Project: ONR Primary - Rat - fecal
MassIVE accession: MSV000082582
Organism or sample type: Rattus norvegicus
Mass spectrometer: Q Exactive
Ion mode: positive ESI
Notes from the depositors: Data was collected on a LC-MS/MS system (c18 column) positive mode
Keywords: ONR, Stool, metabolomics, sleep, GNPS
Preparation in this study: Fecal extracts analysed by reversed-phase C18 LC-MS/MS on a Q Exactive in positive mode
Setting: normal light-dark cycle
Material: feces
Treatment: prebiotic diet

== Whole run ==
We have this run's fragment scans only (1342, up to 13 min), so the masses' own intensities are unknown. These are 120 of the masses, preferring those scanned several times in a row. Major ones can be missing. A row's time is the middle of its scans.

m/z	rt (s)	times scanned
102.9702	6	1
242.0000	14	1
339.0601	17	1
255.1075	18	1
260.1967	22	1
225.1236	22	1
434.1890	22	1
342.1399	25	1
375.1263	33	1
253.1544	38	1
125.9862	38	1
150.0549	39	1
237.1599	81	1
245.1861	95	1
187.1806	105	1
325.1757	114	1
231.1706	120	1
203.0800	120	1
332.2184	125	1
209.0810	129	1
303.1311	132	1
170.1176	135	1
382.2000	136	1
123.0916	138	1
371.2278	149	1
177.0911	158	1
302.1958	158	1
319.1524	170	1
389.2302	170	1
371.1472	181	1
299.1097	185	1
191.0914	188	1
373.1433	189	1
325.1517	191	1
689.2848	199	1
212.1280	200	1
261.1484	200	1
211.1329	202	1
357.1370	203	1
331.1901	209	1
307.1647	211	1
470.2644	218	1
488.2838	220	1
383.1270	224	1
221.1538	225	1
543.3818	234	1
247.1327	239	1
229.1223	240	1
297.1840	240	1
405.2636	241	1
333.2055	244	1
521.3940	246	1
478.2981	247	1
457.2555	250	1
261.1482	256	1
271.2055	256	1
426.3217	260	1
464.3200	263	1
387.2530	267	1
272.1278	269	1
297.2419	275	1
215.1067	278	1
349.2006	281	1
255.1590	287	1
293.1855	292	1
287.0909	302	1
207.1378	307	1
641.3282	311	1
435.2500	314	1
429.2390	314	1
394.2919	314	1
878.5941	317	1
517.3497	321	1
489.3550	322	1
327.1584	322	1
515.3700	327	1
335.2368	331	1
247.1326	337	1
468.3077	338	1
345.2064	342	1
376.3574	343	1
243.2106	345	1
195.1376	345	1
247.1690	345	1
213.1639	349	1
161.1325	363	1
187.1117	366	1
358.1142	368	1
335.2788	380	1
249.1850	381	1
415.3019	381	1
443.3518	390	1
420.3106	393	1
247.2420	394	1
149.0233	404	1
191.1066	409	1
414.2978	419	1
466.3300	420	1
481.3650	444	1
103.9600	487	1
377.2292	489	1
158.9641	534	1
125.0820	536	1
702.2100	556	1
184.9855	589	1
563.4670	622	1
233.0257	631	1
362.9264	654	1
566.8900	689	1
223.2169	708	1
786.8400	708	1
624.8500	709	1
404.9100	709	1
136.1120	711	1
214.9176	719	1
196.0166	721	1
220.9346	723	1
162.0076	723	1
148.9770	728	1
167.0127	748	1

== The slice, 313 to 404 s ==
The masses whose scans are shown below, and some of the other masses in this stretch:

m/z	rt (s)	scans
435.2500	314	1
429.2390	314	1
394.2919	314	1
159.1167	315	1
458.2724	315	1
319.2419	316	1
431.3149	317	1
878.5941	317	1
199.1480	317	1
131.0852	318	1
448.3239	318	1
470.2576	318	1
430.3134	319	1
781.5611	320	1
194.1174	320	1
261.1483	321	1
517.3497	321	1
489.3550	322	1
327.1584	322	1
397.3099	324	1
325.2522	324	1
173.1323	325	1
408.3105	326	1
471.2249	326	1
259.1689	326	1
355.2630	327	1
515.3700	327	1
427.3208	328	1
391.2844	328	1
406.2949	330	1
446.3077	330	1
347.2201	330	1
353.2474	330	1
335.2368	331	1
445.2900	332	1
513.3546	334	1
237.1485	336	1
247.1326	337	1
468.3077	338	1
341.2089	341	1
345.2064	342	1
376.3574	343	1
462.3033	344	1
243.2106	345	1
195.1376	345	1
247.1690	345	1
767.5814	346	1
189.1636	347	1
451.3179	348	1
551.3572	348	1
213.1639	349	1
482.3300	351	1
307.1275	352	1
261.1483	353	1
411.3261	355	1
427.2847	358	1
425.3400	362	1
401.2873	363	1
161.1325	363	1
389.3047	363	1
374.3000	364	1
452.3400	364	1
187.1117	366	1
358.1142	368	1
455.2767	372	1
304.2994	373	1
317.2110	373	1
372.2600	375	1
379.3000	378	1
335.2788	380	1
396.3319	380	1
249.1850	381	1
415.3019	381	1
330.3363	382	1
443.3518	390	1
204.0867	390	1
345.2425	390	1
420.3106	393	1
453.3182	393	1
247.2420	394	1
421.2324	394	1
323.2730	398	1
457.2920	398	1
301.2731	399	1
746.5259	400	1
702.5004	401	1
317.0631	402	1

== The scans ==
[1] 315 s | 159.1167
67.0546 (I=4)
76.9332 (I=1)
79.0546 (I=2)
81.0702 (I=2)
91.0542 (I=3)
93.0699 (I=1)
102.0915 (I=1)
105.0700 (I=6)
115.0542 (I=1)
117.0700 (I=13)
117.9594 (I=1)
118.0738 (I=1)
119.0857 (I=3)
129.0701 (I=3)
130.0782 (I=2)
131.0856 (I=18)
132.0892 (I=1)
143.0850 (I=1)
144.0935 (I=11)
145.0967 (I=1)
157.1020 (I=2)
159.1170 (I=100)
Assigned ions: 131.0856 C10H11+, 117.0700 C9H9+, 105.0700 C8H9+, 67.0546 C5H7+. The ion is C12H15+. Estimated probability 1.00.

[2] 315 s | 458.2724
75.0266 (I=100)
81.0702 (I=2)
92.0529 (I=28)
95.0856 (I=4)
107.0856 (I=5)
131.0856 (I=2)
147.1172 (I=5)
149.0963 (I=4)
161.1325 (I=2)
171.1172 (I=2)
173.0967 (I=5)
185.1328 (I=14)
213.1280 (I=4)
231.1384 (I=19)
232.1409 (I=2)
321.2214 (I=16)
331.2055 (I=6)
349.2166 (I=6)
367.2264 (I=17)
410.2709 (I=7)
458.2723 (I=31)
Tentative formulas, best first: C27H40NO3S+, score 0.69. The first would be C27H39NO3S as [M+H]+. If C27H40NO3S+: peaks explained: 367.2264 C24H31O3+, 231.1384 C15H19O2+, 92.0529 C3H10NS+, 75.0266 C3H7S+. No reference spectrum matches.

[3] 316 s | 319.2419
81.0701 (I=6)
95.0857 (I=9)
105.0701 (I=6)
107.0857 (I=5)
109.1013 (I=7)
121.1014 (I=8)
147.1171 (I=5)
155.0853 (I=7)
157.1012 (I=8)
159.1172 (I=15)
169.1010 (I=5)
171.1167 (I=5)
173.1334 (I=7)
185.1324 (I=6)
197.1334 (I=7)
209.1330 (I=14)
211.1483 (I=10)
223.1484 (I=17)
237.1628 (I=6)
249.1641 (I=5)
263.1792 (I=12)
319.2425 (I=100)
Neutral losses: C4H8 to 263.1792. Best ion formula, uncertain: C24H31+. Estimated probability 0.77.

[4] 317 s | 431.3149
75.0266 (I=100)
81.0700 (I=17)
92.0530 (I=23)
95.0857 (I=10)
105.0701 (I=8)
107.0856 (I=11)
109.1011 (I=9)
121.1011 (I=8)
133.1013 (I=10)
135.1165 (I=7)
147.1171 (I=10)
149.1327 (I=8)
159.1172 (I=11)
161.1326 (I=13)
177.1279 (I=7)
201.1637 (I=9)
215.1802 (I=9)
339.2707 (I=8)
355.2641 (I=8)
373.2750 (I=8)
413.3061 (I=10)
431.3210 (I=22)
Neutral losses: H2O to 413.3061. Best ion formula, uncertain: C27H43O4+.

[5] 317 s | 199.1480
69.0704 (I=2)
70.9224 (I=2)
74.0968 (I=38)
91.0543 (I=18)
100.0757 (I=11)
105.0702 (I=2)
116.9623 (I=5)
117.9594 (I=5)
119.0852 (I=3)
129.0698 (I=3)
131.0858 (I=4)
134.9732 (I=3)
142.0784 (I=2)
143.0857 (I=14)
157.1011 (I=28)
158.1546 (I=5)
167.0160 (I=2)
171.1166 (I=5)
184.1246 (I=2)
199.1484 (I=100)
Neutral losses: C2H4 to 171.1166, C3H6 to 157.1011, C4H8 to 143.0857. Best ion formula, uncertain: C15H19+. Estimated probability 0.64.

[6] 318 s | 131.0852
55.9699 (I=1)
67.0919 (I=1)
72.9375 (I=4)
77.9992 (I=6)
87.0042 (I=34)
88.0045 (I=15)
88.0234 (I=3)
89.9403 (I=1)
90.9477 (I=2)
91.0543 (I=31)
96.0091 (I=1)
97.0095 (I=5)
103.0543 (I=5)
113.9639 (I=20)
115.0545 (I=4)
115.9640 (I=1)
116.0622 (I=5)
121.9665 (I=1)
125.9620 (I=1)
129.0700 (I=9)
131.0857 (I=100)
Neutral losses: C2H4 to 103.0543. Fragment formulas: 115.0545 C9H7+, 103.0543 C8H7+, 91.0543 C7H7+. The ion is C10H11+.

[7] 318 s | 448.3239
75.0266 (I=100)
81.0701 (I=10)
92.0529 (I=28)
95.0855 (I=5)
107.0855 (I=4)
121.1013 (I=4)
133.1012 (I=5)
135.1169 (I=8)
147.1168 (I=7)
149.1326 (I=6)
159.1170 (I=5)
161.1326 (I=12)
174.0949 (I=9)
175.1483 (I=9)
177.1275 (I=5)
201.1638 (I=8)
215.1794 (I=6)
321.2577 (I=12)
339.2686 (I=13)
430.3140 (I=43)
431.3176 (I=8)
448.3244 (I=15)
Assigned ions: 430.3140 C27H44NOS+, 92.0529 C3H10NS+, 75.0266 C3H7S+. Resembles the [M+H-H2O]+ spectrum of Met-CDCA (CSCCC(NC(=O)CCC(C)C1CCC2C3C(O)CC4CC(O)CCC4(C)C3CCC12C)C(=O)O, m/z 506.3299); the precursor differs by -C2H2O2. Ion formula C27H46NO2S+. Treat the relationship as a lead only.

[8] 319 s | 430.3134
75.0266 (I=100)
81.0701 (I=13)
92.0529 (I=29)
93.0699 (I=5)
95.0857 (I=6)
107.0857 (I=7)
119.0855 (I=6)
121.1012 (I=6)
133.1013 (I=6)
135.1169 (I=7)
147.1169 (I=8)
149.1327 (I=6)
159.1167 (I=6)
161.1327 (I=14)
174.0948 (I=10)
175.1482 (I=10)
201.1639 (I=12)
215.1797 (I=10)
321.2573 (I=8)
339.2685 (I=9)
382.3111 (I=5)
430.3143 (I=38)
Best ion formula, uncertain: C27H44NOS+. Estimated probability 0.81.

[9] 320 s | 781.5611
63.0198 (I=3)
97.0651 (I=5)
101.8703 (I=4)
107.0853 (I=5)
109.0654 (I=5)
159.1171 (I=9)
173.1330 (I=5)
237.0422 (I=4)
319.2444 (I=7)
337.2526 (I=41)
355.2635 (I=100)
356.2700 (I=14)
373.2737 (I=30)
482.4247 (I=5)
The ion is C48H77O8+. Estimated probability 1.00. Class: Steroids and steroid derivatives.

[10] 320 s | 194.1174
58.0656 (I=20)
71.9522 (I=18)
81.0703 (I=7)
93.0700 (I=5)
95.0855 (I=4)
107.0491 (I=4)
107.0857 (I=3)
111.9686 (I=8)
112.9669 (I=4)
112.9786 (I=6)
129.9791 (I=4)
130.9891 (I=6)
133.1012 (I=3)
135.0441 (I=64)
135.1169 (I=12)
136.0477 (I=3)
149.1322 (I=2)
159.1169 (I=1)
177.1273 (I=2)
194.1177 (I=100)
Neutral losses: C3H9N to 135.0441. Assigned ions: 135.0441 C8H7O2+, 58.0656 C3H8N+. Likely formula C11H16NO2 ([M]+, ion C11H16NO2+). Estimated probability 0.79.
Possible structures for C11H16NO2 [M]+ (probability): (4-carboxyphenyl)methyl-trimethylazanium, C[N+](C)(C)Cc1ccc(C(=O)O)cc1 48% | (3-carboxyphenyl)methyl-trimethylazanium, C[N+](C)(C)Cc1cccc(C(=O)O)c1 3% | not listed 49%

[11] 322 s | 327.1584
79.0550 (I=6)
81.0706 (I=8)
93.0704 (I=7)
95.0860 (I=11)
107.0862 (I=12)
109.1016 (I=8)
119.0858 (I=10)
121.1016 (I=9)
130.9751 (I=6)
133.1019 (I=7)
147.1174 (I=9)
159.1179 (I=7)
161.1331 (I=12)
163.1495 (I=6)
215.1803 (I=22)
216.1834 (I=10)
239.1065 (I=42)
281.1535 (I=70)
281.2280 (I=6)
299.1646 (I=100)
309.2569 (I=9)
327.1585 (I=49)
Best ion formula, uncertain: C20H23O4+. Estimated probability 0.54.

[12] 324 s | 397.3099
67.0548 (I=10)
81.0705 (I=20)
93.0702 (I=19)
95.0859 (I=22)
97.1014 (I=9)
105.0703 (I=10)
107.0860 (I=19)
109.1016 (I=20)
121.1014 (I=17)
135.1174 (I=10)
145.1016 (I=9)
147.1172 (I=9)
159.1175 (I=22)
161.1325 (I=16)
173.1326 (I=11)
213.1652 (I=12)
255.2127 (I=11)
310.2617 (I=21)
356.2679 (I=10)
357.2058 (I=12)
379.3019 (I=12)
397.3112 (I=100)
Peaks explained: 159.1175 C12H15+, 95.0859 C7H11+, 81.0705 C6H9+. The ion is C27H41O2+. Estimated probability 1.00. Class: Steroids and steroid derivatives.
Possible structures (probability): 3beta,7alpha-Dihydroxy-5-cholestenoate, CC(CCCC(C)C1CCC2C3C(O)C=C4CC(O)CCC4(C)C3CCC12C)C(=O)O as [M+H-2H2O]+ 22% | CC(CCCC(C)C1CCC2C3C=CC4=CC(O)CCC4(C)C3CCC12C)C(=O)O as [M+H-H2O]+ 4% | 3beta,4beta-dihydroxycholest-5-en-26-oate, CC(CCCC(C)C1CCC2C3CC=C4C(O)C(O)CCC4(C)C3CCC12C)C(=O)O as [M+H-2H2O]+ 4% | not listed 70%

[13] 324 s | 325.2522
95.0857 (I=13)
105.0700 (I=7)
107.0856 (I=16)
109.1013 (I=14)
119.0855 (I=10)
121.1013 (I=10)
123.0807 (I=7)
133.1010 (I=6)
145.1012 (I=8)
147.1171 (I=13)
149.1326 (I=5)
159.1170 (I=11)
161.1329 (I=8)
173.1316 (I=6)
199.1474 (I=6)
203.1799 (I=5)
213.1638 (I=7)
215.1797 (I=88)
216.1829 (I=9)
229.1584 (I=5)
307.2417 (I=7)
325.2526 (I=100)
The ion is C23H33O+. Estimated probability 0.99.

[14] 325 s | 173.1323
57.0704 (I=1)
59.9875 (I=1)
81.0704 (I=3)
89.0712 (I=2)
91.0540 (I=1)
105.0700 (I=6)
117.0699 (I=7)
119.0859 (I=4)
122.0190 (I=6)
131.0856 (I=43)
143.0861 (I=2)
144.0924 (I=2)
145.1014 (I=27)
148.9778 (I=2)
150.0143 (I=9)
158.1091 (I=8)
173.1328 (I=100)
The ion is C13H17+. Estimated probability 1.00.

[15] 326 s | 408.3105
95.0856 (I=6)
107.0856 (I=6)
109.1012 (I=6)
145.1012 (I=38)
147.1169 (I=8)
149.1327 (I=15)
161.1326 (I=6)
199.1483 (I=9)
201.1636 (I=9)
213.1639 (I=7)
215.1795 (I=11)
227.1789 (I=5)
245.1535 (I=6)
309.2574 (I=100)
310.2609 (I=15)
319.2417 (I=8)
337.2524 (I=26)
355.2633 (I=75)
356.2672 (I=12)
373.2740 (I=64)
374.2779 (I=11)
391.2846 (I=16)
Tentative: 12-Ketolithocholic acid (C24H38O4, [M+NH4]+), CC(CCC(=O)O)C1CCC2C3CCC4CC(O)CCC4(C)C3CC(=O)C12C, or a close isomer.

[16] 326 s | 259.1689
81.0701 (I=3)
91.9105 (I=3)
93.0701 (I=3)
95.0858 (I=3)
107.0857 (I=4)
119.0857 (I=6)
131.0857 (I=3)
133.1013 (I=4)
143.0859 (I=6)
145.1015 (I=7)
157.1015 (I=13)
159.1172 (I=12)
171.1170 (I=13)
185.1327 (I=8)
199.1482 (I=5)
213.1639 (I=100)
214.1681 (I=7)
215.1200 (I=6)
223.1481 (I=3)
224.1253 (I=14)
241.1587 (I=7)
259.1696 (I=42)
Assigned ions: 213.1639 C16H21+, 171.1170 C13H15+, 157.1015 C12H13+. The ion is C17H23O2+. Estimated probability 1.00.
Possible structures for C17H22O2 [M+H]+ (probability): C=C1CCC2C(OC(=O)C23CC3C)C2C(=C)CCC12 10% | not listed 90%

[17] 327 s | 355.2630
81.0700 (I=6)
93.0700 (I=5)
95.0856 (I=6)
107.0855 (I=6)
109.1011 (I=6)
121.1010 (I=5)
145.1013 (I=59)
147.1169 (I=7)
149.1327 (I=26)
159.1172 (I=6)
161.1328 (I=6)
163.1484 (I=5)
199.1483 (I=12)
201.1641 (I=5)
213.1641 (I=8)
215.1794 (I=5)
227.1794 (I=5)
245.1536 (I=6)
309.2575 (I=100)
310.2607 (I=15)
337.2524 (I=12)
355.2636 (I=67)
Appears at about the same time as scan 15, and the two masses fit one molecule, C24H38O4, as [M+NH4]+ there and [M+H-2H2O]+ here. That would make the ion C24H35O2+.

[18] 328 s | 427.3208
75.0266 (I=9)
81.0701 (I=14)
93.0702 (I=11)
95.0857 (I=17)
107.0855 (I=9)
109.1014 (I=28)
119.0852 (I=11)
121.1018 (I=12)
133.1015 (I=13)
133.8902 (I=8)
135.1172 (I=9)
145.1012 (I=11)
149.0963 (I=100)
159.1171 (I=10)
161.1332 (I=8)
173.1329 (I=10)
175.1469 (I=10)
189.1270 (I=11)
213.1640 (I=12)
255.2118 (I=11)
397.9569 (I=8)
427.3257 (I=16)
Assigned ions: 213.1640 C16H21+, 149.0963 C10H13O+, 133.1015 C10H13+, 109.1014 C8H13+, 95.0857 C7H11+, 81.0701 C6H9+. The ion is C28H43O3+. Estimated probability 1.00.

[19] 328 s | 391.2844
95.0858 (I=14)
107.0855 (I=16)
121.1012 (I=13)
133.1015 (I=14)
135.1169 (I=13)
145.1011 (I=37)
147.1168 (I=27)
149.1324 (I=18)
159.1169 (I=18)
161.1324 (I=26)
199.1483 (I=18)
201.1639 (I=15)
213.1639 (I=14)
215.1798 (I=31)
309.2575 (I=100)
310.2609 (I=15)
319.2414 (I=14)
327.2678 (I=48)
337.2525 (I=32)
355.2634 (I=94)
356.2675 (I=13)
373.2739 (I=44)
Appears at about the same time as scan 15, and together they fit one molecule, C24H38O4, as [M+NH4]+ there and [M+H]+ here. Neutral formula C24H38O4 ([M+H]+); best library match 12-Ketolithocholic acid, SMILES CC(CCC(=O)O)C1CCC2C3CCC4CC(O)CCC4(C)C3CC(=O)C12C.

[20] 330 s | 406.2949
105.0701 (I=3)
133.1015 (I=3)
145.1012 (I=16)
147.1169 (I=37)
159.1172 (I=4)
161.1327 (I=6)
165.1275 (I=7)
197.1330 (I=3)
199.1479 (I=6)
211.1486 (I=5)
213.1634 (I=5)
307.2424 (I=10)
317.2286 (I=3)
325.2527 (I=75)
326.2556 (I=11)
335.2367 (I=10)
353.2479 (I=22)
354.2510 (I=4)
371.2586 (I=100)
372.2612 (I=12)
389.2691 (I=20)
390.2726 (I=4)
Peaks explained: 371.2586 C24H35O3+, 353.2479 C24H33O2+, 325.2527 C23H33O+, 147.1169 C11H15+. The ion is C24H40NO4+. Estimated probability 1.00. Class: Steroids and steroid derivatives.

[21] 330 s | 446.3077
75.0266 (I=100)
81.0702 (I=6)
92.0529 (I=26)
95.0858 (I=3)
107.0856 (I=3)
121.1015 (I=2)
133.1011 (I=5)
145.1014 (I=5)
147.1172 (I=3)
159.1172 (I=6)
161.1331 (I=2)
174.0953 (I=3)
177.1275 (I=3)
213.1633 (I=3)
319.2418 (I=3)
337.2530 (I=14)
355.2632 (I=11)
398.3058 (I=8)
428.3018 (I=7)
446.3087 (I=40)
Best ion formula, uncertain: C27H44NO2S+. Estimated probability 0.51.
Possible structures for C27H45NO3S [M+H-H2O]+ (probability): CSCCNC(=O)CCC(C)C1CCC2C3C(=O)CC4CC(O)CCC4(C)C3CCC12C (in silico) 14% | not listed 86%

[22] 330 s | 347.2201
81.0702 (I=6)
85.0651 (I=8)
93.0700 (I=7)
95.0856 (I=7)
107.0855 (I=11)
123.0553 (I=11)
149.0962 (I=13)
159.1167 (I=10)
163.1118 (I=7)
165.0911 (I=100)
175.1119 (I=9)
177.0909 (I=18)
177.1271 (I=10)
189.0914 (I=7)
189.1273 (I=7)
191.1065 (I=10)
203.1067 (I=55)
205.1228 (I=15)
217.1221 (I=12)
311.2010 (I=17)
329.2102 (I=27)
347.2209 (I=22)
The ion is C21H31O4+. Estimated probability 1.00.

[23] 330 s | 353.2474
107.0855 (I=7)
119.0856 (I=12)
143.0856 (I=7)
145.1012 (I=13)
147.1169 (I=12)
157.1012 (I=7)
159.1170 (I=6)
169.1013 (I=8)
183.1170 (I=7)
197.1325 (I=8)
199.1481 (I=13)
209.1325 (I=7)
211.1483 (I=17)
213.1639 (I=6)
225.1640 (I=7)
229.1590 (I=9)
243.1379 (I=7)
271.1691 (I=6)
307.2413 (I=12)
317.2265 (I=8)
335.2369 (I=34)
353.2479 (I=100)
The ion is C24H33O2+. Estimated probability 1.00.

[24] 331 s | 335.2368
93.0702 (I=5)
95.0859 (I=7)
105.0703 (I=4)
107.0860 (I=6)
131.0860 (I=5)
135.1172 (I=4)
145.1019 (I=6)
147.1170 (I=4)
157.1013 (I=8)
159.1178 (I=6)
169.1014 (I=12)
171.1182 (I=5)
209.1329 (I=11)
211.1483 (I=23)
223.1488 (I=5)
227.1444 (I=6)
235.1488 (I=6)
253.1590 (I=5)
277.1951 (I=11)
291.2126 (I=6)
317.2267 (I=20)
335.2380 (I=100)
The ion is C24H31O+. Estimated probability 0.92.

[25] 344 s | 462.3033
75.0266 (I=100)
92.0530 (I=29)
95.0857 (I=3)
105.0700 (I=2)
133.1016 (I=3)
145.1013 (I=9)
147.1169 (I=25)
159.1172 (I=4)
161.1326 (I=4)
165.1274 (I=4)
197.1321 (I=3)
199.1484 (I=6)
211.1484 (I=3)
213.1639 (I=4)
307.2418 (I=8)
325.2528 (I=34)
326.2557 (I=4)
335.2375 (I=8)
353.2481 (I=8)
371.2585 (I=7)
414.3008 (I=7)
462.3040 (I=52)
Likely formula C27H43NO3S ([M+H]+, ion C27H44NO3S+). Estimated probability 0.85.

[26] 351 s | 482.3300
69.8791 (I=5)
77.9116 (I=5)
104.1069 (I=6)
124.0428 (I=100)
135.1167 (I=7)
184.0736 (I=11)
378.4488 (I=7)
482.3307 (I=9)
Small ions: 135.1167 C10H15+, 104.1069 C5H14NO+. Tentative formulas, best first: C27H48NO4S+, score 0.71. The first would be C27H47NO4S as [M+H]+. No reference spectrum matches.

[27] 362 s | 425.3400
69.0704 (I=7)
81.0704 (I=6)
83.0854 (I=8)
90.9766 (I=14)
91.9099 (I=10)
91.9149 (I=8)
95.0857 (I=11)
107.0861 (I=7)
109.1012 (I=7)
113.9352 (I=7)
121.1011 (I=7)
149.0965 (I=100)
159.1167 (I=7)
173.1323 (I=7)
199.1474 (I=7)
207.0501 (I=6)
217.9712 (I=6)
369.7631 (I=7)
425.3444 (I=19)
Best ion formula, uncertain: C29H45O2+. This scan alone may not settle the call. Estimated probability 0.76.

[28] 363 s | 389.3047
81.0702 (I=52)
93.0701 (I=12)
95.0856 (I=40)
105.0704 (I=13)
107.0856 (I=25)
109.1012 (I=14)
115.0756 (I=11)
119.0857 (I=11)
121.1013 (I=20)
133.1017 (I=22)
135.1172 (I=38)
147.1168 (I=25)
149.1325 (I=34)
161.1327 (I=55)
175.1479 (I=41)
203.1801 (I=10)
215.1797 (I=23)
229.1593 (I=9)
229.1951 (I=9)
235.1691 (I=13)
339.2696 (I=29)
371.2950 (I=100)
Assigned product ions: 371.2950 C25H39O2+, 161.1327 C12H17+. The ion is C25H41O3+. Estimated probability 1.00.
Possible structures for C25H42O4 [M+H-H2O]+ (probability): Methyl Deoxycholate, COC(=O)CCC(C)C1CCC2C3CCC4CC(O)CCC4(C)C3CC(O)C12C 23% | COC1CCC2(C)C(CCC3C2CC(O)C2(C)C(C(C)CCC(=O)O)CCC32)C1 3% | not listed 74%

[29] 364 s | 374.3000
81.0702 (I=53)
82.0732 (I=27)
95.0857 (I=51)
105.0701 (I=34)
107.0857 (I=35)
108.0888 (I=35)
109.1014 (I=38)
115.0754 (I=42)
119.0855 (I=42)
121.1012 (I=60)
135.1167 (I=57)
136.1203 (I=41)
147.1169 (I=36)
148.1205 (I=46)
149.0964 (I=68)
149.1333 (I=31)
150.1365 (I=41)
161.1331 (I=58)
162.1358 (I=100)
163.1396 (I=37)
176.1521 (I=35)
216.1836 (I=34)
Small ions: 161.1331 C12H17+, 149.0964 C10H13O+, 135.1167 C10H15+, 121.1012 C9H13+, 81.0702 C6H9+. No formula scored well. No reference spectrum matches.

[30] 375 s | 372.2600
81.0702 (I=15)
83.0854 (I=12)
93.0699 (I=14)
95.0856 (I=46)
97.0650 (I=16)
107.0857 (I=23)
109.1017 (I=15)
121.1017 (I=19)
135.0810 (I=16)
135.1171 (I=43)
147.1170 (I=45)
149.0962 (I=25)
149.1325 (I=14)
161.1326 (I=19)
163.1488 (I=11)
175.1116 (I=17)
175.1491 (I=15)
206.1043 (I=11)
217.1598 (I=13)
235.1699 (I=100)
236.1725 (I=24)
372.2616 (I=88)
Small ions: 149.0962 C10H13O+, 147.1170 C11H15+, 135.1171 C10H15+, 107.0857 C8H11+, 95.0856 C7H11+. No formula scored well. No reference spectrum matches.

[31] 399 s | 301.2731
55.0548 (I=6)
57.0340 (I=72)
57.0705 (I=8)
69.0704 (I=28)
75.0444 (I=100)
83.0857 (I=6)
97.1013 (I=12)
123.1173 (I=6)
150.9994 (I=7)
Fragments: 97.1013 C7H13+, 75.0444 C3H7O2+, 69.0704 C5H9+, 57.0340 C3H5O+. Likely formula C18H36O3 ([M+H]+, ion C18H37O3+). Estimated probability 0.95.

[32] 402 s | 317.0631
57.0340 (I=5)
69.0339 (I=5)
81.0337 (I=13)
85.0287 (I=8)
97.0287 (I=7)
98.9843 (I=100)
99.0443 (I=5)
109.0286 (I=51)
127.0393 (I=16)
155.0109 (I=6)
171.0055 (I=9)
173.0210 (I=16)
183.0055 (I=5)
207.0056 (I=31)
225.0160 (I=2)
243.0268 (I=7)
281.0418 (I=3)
The ion is C9H18O10P+. Estimated probability 1.00.

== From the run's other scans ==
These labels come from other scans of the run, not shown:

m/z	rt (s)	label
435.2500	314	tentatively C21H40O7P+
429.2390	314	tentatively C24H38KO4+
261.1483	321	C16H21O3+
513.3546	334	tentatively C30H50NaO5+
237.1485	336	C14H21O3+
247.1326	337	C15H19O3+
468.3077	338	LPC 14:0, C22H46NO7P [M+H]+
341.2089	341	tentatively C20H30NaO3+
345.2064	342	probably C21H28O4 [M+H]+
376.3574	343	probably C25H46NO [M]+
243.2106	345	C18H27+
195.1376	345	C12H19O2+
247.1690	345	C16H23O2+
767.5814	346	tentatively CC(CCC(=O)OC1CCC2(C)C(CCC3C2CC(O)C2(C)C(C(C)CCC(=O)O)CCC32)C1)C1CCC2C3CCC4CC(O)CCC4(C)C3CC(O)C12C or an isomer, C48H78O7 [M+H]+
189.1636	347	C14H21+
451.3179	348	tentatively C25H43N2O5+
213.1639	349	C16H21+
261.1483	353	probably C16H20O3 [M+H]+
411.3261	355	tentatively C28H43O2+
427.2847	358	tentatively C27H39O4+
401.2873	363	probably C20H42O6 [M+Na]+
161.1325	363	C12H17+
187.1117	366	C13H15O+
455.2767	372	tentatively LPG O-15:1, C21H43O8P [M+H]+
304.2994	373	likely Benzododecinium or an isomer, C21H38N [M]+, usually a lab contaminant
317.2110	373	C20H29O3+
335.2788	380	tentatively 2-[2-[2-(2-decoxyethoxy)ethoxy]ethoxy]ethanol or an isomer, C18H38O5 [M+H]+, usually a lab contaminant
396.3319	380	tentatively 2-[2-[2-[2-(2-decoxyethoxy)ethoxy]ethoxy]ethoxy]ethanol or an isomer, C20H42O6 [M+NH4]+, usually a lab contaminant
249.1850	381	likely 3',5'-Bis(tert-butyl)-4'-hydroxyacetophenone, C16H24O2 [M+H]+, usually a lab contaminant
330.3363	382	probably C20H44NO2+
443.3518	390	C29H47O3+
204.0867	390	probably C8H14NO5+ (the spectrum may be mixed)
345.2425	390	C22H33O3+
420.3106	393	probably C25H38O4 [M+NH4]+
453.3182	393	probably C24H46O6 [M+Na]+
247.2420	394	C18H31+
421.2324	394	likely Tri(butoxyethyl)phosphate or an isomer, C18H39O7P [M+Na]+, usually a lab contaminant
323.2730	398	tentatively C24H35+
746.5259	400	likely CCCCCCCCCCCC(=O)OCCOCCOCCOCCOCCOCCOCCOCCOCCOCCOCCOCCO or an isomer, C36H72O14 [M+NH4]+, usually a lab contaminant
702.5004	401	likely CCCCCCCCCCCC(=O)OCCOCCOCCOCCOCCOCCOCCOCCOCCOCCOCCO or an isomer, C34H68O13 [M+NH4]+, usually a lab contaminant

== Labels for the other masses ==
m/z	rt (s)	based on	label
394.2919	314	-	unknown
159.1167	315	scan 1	C12H15+
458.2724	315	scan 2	unknown
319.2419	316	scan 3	tentatively C24H31+
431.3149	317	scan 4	tentatively C27H43O4+
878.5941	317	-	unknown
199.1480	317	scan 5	tentatively C15H19+
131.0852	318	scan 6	probably C10H11+
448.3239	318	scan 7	C27H46NO2S+
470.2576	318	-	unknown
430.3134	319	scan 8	tentatively C27H44NOS+
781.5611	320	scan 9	C48H77O8+
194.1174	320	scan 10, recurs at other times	probably C11H16NO2 [M]+ (perhaps background, or a peak's tail)
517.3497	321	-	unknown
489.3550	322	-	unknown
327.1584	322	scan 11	tentatively C20H23O4+
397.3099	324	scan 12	C27H41O2+
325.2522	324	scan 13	C23H33O+
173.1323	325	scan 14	C13H17+
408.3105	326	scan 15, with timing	probably [M+NH4]+ of the molecule that gives 391.2844 (putatively 12-Ketolithocholic acid)
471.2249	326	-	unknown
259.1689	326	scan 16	C17H23O2+
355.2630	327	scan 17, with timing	probably [M+H-2H2O]+ of the molecule that gives 391.2844 (putatively 12-Ketolithocholic acid)
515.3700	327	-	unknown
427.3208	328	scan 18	C28H43O3+
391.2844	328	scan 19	putatively 12-Ketolithocholic acid, C24H38O4 [M+H]+
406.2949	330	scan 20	C24H40NO4+
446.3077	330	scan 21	tentatively C27H44NO2S+
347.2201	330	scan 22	C21H31O4+
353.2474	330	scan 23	C24H33O2+
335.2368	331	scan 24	C24H31O+
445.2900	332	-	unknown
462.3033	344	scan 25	probably C27H43NO3S [M+H]+
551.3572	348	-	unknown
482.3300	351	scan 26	unknown
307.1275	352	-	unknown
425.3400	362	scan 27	tentatively C29H45O2+
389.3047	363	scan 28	C25H41O3+
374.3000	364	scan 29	unknown
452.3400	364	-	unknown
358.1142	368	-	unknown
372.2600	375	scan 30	unknown
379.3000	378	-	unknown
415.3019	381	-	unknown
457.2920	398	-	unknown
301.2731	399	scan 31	probably C18H36O3 [M+H]+
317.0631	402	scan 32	C9H18O10P+

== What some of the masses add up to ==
- At 328 s, 3 masses probably come from one molecule, putatively 12-Ketolithocholic acid (C24H38O4): 391.2844 [M+H]+, 408.3105 [M+NH4]+ and 355.2630 [M+H-2H2O]+.